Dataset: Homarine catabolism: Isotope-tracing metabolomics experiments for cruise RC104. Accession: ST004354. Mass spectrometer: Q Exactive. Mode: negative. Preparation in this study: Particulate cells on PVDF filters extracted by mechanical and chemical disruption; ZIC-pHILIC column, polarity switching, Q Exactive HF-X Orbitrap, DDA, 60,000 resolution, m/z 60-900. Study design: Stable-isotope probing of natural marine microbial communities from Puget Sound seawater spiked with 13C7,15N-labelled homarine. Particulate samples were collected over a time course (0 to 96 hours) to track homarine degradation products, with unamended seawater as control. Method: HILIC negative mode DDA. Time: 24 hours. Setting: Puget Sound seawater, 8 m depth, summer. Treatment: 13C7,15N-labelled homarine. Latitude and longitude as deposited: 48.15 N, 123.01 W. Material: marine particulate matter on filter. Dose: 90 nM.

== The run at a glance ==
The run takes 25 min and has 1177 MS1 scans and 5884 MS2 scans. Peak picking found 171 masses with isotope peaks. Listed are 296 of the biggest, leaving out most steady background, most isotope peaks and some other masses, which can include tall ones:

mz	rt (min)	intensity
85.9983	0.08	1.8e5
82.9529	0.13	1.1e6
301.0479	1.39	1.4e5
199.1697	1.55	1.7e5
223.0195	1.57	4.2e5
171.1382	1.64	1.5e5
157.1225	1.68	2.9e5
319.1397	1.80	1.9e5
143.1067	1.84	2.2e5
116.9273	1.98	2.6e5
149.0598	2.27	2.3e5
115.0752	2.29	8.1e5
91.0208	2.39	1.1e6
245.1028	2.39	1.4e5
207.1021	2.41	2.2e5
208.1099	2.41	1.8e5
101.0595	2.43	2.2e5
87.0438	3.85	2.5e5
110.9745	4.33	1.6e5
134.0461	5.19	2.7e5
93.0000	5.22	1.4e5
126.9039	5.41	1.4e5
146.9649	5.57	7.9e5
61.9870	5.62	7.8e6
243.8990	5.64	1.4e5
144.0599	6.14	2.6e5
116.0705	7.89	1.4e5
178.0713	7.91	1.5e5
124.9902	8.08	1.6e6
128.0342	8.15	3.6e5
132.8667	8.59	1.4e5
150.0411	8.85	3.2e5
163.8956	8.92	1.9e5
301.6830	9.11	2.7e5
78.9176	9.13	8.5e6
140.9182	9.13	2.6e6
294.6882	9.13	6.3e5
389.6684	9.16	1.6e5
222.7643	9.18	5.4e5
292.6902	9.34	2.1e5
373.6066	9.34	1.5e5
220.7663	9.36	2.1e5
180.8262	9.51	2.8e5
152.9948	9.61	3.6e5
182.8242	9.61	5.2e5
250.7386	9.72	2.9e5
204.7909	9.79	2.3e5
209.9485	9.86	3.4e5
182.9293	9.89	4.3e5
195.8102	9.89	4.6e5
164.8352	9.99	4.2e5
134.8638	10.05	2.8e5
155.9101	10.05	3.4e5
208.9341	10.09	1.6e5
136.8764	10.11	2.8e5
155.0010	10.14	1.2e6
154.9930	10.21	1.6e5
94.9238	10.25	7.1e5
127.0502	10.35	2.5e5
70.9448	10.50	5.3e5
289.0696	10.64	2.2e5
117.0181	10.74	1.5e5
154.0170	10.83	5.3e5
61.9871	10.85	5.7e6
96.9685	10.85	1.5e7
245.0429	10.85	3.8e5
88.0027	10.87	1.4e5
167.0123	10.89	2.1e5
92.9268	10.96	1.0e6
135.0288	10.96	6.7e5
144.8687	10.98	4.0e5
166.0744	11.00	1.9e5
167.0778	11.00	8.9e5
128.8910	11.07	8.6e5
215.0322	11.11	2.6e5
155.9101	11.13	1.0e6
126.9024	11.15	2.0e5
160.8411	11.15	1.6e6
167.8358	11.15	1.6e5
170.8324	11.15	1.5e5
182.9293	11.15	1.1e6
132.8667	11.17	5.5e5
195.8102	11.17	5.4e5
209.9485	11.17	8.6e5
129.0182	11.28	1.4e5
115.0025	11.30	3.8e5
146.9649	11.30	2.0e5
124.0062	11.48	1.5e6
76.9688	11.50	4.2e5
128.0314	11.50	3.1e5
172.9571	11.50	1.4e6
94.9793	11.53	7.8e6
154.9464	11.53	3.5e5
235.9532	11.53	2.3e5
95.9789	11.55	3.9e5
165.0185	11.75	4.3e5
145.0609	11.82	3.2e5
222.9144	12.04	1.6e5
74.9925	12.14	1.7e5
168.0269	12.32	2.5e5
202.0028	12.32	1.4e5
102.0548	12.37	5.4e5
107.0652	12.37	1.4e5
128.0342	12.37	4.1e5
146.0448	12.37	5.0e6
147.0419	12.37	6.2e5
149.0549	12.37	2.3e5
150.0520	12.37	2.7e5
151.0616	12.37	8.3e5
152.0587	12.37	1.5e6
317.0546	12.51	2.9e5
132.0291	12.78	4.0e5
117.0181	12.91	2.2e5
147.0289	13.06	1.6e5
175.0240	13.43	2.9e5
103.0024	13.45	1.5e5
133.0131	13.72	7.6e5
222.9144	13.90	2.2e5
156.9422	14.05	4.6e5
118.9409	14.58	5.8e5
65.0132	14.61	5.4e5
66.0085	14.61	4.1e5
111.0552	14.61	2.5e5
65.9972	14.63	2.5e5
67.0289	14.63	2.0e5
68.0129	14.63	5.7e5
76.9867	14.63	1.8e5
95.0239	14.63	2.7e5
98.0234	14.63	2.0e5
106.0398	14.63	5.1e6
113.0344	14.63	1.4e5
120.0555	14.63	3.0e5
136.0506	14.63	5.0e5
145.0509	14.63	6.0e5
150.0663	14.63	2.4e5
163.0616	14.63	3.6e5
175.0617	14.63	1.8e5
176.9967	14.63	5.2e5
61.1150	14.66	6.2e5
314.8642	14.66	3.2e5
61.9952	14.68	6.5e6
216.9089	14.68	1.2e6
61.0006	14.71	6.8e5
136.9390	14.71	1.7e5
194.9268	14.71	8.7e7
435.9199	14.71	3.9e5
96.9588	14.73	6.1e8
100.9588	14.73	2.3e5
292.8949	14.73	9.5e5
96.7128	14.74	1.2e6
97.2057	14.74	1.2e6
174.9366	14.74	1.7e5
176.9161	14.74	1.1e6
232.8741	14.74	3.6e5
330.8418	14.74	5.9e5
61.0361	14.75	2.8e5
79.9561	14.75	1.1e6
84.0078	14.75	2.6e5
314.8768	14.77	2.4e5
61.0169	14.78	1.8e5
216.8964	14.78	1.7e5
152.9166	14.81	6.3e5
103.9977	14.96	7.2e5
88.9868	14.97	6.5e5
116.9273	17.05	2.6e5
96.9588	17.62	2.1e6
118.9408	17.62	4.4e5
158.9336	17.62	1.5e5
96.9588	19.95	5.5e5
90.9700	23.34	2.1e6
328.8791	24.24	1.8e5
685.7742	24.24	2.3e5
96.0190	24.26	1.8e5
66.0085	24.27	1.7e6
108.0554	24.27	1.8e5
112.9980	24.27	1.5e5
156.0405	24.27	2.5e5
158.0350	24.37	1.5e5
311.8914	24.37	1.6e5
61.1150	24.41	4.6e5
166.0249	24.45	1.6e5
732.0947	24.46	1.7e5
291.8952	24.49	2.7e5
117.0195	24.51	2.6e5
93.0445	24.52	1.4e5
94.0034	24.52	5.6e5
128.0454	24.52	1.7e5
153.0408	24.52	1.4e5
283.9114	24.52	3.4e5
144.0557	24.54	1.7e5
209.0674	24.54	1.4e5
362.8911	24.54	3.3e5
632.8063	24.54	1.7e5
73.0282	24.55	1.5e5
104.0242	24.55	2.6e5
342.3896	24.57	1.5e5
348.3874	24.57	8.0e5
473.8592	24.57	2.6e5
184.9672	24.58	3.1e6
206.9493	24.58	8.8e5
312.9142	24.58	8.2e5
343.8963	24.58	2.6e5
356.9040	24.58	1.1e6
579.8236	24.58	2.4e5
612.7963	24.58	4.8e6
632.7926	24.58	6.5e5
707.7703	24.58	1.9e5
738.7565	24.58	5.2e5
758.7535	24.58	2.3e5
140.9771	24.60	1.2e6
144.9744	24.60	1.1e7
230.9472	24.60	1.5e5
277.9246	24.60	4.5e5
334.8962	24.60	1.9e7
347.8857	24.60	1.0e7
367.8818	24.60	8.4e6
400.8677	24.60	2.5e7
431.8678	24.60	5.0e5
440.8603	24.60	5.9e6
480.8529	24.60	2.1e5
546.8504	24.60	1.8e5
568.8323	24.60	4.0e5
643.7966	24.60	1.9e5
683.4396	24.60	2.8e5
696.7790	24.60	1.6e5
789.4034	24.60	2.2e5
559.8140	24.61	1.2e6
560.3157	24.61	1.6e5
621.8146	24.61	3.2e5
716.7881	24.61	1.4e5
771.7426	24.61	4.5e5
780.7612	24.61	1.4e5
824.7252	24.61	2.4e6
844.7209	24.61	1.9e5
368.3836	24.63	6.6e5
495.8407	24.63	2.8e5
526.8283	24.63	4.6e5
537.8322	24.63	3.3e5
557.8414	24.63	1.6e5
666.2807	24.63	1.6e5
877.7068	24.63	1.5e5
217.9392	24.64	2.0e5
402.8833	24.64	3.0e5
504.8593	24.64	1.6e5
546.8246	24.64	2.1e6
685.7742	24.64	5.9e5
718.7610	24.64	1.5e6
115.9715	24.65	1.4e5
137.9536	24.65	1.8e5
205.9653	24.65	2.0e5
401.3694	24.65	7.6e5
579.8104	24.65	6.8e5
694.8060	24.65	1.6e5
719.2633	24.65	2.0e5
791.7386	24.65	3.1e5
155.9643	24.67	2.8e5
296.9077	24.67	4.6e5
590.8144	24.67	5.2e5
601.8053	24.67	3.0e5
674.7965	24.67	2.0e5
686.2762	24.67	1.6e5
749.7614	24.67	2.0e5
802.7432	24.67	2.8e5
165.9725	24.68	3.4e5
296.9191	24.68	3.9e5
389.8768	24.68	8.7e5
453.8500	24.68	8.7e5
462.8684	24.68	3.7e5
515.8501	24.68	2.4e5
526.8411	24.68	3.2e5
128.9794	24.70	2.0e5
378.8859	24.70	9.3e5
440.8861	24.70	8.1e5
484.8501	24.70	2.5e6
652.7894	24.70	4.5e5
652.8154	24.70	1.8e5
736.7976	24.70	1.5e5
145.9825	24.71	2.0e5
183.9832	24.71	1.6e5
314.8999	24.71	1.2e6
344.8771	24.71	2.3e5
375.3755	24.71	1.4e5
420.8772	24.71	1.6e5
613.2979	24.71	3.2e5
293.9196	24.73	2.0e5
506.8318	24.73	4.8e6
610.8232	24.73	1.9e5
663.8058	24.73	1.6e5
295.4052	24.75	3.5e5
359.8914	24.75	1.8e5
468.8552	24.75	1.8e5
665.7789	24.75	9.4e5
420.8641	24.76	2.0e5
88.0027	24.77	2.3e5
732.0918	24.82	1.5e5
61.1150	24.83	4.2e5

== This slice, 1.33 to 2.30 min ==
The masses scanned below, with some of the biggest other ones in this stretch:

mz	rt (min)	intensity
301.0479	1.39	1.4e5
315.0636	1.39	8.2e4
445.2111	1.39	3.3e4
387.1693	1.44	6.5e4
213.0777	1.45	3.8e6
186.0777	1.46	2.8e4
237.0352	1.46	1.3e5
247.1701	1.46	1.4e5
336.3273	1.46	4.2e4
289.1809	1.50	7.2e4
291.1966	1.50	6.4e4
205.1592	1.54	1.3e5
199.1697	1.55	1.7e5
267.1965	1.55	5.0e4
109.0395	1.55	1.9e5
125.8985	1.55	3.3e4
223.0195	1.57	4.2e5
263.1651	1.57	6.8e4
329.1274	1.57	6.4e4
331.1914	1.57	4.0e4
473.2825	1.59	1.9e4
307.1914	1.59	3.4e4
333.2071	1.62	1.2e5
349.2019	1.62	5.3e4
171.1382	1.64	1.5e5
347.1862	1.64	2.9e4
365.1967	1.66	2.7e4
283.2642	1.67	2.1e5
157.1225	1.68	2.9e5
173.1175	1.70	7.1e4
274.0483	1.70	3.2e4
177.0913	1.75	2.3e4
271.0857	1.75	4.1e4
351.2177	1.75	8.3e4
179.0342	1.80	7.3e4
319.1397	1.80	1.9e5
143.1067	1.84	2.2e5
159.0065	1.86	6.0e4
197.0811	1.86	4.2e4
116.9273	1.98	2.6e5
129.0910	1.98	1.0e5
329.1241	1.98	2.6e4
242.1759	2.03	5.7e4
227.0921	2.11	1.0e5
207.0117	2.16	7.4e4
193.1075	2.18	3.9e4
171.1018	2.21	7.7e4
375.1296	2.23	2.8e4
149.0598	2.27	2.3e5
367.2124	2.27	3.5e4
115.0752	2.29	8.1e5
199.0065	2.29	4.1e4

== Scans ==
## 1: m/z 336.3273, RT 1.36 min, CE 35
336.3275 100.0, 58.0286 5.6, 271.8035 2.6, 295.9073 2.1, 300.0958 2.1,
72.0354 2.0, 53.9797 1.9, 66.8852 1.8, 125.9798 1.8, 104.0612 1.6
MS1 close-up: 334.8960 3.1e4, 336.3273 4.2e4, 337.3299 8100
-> Ion formula probably C22H42NO-. This scan alone may not settle the call.

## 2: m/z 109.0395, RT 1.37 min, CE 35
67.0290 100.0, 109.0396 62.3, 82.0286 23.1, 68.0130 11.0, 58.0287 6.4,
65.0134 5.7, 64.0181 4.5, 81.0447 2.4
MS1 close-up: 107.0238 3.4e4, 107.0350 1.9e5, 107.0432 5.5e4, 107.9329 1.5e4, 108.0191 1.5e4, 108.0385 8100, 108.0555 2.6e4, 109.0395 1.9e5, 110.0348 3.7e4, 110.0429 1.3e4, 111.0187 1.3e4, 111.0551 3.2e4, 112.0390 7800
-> Mass differences fit HCN to 82.0286, C2H2O to 67.0290. Formula: undetermined. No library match.

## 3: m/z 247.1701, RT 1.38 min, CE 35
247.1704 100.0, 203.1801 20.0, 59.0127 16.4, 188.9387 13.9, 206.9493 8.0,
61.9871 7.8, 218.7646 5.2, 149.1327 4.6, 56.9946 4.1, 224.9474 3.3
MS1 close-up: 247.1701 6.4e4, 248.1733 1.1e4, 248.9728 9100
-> Ion formula C16H23O2-; adduct and structure open.

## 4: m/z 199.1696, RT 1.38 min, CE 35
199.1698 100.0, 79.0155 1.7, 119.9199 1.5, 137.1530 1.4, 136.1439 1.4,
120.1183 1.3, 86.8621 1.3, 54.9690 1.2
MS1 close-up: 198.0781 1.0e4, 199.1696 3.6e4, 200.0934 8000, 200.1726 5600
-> Ion formula probably C12H23O2-. This scan alone may not settle the call.

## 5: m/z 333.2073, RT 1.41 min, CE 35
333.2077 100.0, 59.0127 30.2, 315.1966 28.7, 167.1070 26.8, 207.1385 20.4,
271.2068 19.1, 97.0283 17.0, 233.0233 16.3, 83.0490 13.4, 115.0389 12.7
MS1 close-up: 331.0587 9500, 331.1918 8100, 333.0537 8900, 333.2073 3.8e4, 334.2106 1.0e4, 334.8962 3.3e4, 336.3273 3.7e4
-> Likely formula C20H30O4 ([M-H]-, ion C20H29O4-).

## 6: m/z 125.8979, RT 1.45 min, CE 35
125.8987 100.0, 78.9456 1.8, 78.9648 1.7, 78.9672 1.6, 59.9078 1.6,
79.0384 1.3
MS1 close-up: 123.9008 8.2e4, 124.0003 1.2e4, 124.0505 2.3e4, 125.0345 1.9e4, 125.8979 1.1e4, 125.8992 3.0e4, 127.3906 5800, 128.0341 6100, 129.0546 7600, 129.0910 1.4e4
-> Likely inorganic or metal-containing ion.

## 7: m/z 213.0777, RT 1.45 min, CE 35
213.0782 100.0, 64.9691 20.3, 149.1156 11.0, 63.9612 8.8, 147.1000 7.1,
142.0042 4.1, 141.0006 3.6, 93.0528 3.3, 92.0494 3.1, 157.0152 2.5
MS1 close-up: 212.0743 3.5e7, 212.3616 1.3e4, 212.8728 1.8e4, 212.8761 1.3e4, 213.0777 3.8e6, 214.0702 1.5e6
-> Mass differences fit C4H8 to 157.0152. By mass alone: 157.0152 C6H5O5-. Formula: undetermined. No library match.

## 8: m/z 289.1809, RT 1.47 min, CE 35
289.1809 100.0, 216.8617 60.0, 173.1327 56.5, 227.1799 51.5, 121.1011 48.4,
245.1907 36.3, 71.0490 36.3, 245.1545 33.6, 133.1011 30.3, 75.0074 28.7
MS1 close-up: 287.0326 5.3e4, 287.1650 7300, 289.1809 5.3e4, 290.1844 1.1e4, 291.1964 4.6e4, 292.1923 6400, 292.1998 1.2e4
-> Ion formula probably C18H25O3-. This scan alone may not settle the call.

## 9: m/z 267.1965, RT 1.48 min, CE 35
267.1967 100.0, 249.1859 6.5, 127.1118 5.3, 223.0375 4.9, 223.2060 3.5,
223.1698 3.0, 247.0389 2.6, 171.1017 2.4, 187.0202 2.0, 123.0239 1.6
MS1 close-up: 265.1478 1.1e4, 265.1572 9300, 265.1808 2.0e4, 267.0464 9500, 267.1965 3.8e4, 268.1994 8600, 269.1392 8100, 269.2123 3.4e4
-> Ion formula C16H27O3-; adduct and structure open. This scan alone may not settle the call.

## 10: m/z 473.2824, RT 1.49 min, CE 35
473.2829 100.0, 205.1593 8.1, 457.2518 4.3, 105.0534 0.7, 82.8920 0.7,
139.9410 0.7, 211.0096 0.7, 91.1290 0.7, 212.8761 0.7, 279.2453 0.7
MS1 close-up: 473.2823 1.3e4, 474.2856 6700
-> Ion formula probably C28H42O4P-. This scan alone may not settle the call.

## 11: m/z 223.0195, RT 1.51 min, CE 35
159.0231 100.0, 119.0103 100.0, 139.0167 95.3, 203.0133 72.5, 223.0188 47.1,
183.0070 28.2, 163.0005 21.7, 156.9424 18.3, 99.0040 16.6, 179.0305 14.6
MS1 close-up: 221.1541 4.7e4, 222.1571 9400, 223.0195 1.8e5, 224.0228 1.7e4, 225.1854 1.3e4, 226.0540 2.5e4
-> Ion formula probably C6H5F6O2-.

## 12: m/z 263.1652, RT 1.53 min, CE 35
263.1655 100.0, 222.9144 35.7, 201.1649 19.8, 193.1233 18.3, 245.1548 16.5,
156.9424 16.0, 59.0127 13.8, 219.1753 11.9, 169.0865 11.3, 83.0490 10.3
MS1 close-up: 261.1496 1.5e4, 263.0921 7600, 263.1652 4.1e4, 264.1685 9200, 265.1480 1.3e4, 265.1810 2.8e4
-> Ion formula C16H23O3-; adduct and structure open. This scan alone may not settle the call.

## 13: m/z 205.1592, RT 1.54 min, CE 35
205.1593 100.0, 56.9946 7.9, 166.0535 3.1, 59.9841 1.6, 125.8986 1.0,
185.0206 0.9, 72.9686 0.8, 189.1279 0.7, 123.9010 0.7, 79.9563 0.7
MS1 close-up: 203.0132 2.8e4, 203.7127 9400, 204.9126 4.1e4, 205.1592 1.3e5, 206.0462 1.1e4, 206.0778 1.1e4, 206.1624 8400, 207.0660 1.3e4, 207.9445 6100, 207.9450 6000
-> Ion formula probably C14H21O-. May be an in-source fragment.

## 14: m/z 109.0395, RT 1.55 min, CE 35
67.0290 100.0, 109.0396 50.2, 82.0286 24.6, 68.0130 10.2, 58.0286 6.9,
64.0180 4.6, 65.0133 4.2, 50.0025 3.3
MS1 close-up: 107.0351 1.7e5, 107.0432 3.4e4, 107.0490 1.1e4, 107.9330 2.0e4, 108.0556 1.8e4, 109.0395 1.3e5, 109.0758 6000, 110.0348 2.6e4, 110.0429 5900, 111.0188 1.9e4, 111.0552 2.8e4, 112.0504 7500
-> Mass differences fit HCN to 82.0286, C2H2O to 67.0290. Formula: undetermined. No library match.

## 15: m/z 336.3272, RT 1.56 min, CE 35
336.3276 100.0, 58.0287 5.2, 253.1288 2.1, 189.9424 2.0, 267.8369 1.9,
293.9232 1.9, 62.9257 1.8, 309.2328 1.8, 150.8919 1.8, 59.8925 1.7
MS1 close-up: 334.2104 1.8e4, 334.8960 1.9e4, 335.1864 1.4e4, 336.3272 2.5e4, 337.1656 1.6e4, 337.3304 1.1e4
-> Ion formula probably C22H42NO-. This scan alone may not settle the call.

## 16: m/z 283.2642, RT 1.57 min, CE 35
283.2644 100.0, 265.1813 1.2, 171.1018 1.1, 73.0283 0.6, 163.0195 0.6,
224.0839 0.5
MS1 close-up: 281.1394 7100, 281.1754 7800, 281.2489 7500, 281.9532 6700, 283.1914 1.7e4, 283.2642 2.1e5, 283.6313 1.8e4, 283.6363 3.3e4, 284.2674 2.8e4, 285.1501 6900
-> Ion formula C18H35O2-; adduct and structure open.

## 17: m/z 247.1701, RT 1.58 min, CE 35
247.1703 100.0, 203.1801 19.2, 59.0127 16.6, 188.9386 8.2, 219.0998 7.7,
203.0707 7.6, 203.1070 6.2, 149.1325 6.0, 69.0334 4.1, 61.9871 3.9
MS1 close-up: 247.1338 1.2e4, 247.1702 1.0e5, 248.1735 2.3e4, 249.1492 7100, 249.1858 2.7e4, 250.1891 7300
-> Ion formula C16H23O2-; adduct and structure open. This scan alone may not settle the call.

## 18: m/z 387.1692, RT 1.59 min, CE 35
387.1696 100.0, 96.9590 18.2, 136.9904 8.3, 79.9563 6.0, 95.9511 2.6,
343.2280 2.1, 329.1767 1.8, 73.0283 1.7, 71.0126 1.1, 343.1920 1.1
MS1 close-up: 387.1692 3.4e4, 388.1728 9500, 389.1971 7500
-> Likely formula C15H32O9S ([M-H]-, ion C15H31O9S-).

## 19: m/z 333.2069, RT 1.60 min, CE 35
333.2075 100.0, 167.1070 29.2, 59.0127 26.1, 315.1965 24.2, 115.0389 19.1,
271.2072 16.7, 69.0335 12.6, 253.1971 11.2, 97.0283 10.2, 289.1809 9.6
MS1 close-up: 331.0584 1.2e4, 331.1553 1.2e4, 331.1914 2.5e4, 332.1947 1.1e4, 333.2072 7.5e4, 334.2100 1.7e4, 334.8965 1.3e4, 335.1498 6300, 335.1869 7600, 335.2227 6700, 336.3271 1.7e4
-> Ion formula C20H29O4-; adduct and structure open.

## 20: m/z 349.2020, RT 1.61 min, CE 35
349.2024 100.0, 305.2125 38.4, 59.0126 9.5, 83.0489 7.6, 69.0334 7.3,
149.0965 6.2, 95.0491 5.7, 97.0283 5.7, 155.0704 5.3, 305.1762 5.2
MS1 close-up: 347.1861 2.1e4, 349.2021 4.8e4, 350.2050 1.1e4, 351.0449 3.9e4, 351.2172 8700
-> Likely formula C20H30O5 ([M-H]-, ion C20H29O5-).

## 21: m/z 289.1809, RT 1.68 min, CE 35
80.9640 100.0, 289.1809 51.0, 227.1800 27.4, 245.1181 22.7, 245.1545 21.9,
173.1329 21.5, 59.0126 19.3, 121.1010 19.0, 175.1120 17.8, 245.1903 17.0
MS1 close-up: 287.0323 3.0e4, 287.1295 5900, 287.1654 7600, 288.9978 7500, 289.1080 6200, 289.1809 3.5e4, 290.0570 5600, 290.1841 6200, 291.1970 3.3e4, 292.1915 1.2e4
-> Likely formula C18H26O3 ([M-H]-, ion C18H25O3-).

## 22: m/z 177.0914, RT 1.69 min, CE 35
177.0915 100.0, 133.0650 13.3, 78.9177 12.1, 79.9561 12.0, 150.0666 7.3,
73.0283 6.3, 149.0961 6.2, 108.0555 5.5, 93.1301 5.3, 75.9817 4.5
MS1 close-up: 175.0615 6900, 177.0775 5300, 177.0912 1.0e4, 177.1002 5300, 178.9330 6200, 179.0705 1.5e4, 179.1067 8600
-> Ion formula probably C11H13O2-. This scan alone may not settle the call. The spectrum may be mixed.

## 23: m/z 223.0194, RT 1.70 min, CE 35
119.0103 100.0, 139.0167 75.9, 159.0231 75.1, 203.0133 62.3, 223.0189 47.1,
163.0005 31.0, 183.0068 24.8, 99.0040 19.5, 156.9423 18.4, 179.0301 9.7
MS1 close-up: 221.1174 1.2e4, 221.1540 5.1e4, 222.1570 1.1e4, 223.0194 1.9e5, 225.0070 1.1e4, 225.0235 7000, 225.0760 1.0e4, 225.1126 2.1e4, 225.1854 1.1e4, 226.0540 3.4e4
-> Ion formula probably C6H5F6O2-.

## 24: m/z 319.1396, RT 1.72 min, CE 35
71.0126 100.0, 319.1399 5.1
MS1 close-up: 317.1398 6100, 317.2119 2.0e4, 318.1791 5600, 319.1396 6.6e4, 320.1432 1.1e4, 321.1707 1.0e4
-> Ion formula probably C14H23O8-.

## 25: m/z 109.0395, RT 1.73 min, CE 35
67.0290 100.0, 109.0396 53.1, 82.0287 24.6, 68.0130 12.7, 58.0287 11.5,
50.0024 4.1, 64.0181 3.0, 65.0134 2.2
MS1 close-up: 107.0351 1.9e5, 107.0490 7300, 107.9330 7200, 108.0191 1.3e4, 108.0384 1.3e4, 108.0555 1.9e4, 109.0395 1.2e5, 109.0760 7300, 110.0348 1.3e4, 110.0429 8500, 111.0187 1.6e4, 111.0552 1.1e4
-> Mass differences fit HCN to 82.0287, C2H2O to 67.0290. Formula: undetermined. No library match.

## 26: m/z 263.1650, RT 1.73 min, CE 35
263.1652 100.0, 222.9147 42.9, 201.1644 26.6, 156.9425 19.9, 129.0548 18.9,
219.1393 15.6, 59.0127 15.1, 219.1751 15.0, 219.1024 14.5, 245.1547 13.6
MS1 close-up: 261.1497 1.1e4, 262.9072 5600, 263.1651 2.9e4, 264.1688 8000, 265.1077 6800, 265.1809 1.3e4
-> Likely formula C16H24O3 ([M-H]-, ion C16H23O3-).

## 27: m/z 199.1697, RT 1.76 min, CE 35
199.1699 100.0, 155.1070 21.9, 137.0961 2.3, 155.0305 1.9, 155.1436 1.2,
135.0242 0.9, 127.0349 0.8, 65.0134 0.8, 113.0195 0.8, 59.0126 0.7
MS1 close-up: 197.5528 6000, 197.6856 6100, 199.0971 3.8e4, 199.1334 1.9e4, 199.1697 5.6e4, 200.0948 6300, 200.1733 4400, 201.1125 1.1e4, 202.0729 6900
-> Ion formula probably C12H23O2-. This scan alone may not settle the call. The spectrum may be mixed.

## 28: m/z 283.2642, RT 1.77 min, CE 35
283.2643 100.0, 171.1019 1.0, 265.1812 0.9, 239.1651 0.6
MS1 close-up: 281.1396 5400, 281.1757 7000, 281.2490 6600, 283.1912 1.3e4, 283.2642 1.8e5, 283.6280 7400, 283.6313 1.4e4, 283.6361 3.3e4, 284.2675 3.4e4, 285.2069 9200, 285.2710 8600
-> Ion formula C18H35O2-; adduct and structure open.

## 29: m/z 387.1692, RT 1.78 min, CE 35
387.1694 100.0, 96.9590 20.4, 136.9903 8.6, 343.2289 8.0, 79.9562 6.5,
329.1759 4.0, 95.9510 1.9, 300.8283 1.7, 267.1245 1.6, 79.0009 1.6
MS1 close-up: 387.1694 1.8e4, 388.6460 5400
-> Ion formula probably C15H31O9S-. This scan alone may not settle the call.

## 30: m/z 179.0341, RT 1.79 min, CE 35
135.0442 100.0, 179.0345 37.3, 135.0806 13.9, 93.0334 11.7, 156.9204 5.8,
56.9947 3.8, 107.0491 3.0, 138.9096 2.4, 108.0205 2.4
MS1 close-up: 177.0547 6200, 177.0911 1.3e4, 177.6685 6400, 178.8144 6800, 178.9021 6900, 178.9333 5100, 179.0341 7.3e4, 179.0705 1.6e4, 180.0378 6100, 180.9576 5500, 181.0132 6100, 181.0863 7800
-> Mass differences fit CO2 to 135.0442, C3H2O3 to 93.0334. Formula: undetermined. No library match.

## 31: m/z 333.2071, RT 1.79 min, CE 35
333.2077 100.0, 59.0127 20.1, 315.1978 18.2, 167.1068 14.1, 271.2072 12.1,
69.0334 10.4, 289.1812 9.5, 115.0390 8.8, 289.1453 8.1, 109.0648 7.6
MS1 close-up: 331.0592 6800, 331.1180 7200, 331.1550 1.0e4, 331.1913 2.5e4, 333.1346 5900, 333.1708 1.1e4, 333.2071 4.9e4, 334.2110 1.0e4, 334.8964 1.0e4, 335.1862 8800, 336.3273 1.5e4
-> Likely formula C20H30O4 ([M-H]-, ion C20H29O4-).

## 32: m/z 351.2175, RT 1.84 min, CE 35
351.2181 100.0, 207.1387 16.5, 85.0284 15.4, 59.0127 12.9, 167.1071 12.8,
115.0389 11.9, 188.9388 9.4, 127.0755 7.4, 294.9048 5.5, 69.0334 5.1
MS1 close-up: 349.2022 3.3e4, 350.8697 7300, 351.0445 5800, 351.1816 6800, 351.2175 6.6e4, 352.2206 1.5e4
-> Likely formula C20H32O5 ([M-H]-, ion C20H31O5-).

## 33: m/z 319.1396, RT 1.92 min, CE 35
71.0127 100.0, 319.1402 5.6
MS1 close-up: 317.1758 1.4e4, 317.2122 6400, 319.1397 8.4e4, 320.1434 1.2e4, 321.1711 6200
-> Ion formula probably C14H23O8-.

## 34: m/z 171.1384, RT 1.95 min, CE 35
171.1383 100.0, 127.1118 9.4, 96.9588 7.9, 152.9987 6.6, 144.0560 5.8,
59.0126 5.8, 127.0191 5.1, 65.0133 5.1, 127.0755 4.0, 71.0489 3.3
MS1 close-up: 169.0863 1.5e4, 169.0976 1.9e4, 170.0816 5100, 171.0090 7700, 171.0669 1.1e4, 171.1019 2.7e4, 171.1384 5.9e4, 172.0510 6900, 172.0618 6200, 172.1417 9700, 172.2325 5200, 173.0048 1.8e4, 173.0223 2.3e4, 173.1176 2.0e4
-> Ion formula probably C10H19O2-. The call may need more than this one scan.

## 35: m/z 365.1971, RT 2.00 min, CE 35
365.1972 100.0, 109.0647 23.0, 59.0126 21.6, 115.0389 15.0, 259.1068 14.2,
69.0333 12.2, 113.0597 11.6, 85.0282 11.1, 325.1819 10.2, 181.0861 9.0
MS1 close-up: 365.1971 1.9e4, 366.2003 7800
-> Ion formula probably C20H29O6-.

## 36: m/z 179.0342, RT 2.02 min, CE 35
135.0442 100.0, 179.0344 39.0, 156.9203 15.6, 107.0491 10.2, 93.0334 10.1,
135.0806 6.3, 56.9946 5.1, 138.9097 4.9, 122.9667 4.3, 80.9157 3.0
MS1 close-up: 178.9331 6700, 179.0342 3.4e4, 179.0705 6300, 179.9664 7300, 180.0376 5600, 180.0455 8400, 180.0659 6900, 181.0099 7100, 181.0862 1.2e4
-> Mass differences fit CO2 to 135.0442, C3H2O3 to 93.0334. Formula: undetermined. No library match.

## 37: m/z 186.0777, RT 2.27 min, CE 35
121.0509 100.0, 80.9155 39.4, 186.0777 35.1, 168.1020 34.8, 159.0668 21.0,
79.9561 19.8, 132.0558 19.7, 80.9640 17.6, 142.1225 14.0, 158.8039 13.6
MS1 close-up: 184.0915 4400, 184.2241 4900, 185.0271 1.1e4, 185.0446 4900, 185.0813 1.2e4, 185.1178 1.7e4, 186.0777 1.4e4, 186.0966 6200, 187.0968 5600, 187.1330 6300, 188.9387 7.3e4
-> Ion formula C9H8N5-; adduct and structure open. This scan alone may not settle the call.

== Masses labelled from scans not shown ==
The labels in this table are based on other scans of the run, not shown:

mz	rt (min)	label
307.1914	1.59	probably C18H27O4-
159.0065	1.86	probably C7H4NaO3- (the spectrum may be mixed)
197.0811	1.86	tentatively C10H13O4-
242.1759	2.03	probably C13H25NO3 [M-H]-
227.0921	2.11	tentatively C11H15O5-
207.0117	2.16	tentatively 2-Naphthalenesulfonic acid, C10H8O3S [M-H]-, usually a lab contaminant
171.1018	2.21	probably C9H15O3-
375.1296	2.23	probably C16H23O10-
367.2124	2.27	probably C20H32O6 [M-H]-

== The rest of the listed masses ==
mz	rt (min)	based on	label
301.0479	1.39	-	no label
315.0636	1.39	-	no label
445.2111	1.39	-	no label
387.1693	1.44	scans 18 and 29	probably C15H32O9S [M-H]-
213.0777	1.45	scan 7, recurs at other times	no label (perhaps background, or a peak's tail)
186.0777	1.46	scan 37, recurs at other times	probably C9H8N5- (perhaps background, or a peak's tail)
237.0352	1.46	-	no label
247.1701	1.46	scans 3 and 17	probably C16H23O2-
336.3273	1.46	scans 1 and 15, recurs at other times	tentatively C22H42NO- (perhaps background, or a peak's tail)
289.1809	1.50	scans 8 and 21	probably C18H26O3 [M-H]-
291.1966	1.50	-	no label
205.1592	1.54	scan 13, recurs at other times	tentatively C14H21O- (perhaps background, or a peak's tail)
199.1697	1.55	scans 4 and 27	tentatively C12H23O2-
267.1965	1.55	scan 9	probably C16H27O3-
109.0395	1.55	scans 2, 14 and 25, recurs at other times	no label (perhaps background, or a peak's tail)
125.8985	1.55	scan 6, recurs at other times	probably an inorganic or metal-containing ion (perhaps background, or a peak's tail)
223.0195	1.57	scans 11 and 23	tentatively C6H5F6O2-
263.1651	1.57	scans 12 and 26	probably C16H24O3 [M-H]-
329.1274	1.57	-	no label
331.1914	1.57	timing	probably [M-H-H2O]- of the molecule that gives 349.2019 (C20H30O5)
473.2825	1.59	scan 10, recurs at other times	tentatively C28H42O4P- (perhaps background, or a peak's tail)
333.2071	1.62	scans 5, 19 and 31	probably C20H30O4 [M-H]-
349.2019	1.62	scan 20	probably C20H30O5 [M-H]-
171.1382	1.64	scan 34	tentatively C10H19O2-
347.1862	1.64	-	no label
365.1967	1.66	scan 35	tentatively C20H29O6-
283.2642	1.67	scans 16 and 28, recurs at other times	probably C18H35O2- (perhaps background, or a peak's tail)
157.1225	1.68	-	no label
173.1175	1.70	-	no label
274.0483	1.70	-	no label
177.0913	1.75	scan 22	tentatively C11H13O2- (the spectrum may be mixed)
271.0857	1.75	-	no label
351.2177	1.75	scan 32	probably C20H32O5 [M-H]-
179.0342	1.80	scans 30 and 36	no label
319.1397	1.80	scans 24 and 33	tentatively C14H23O8-
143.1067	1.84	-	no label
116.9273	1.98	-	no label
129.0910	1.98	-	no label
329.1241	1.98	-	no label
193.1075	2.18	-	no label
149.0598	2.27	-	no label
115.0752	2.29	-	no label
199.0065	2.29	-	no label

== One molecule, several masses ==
- At 1.62 min, 2 masses probably come from one molecule, C20H30O5: 349.2019 [M-H]- and 331.1914 [M-H-H2O]-.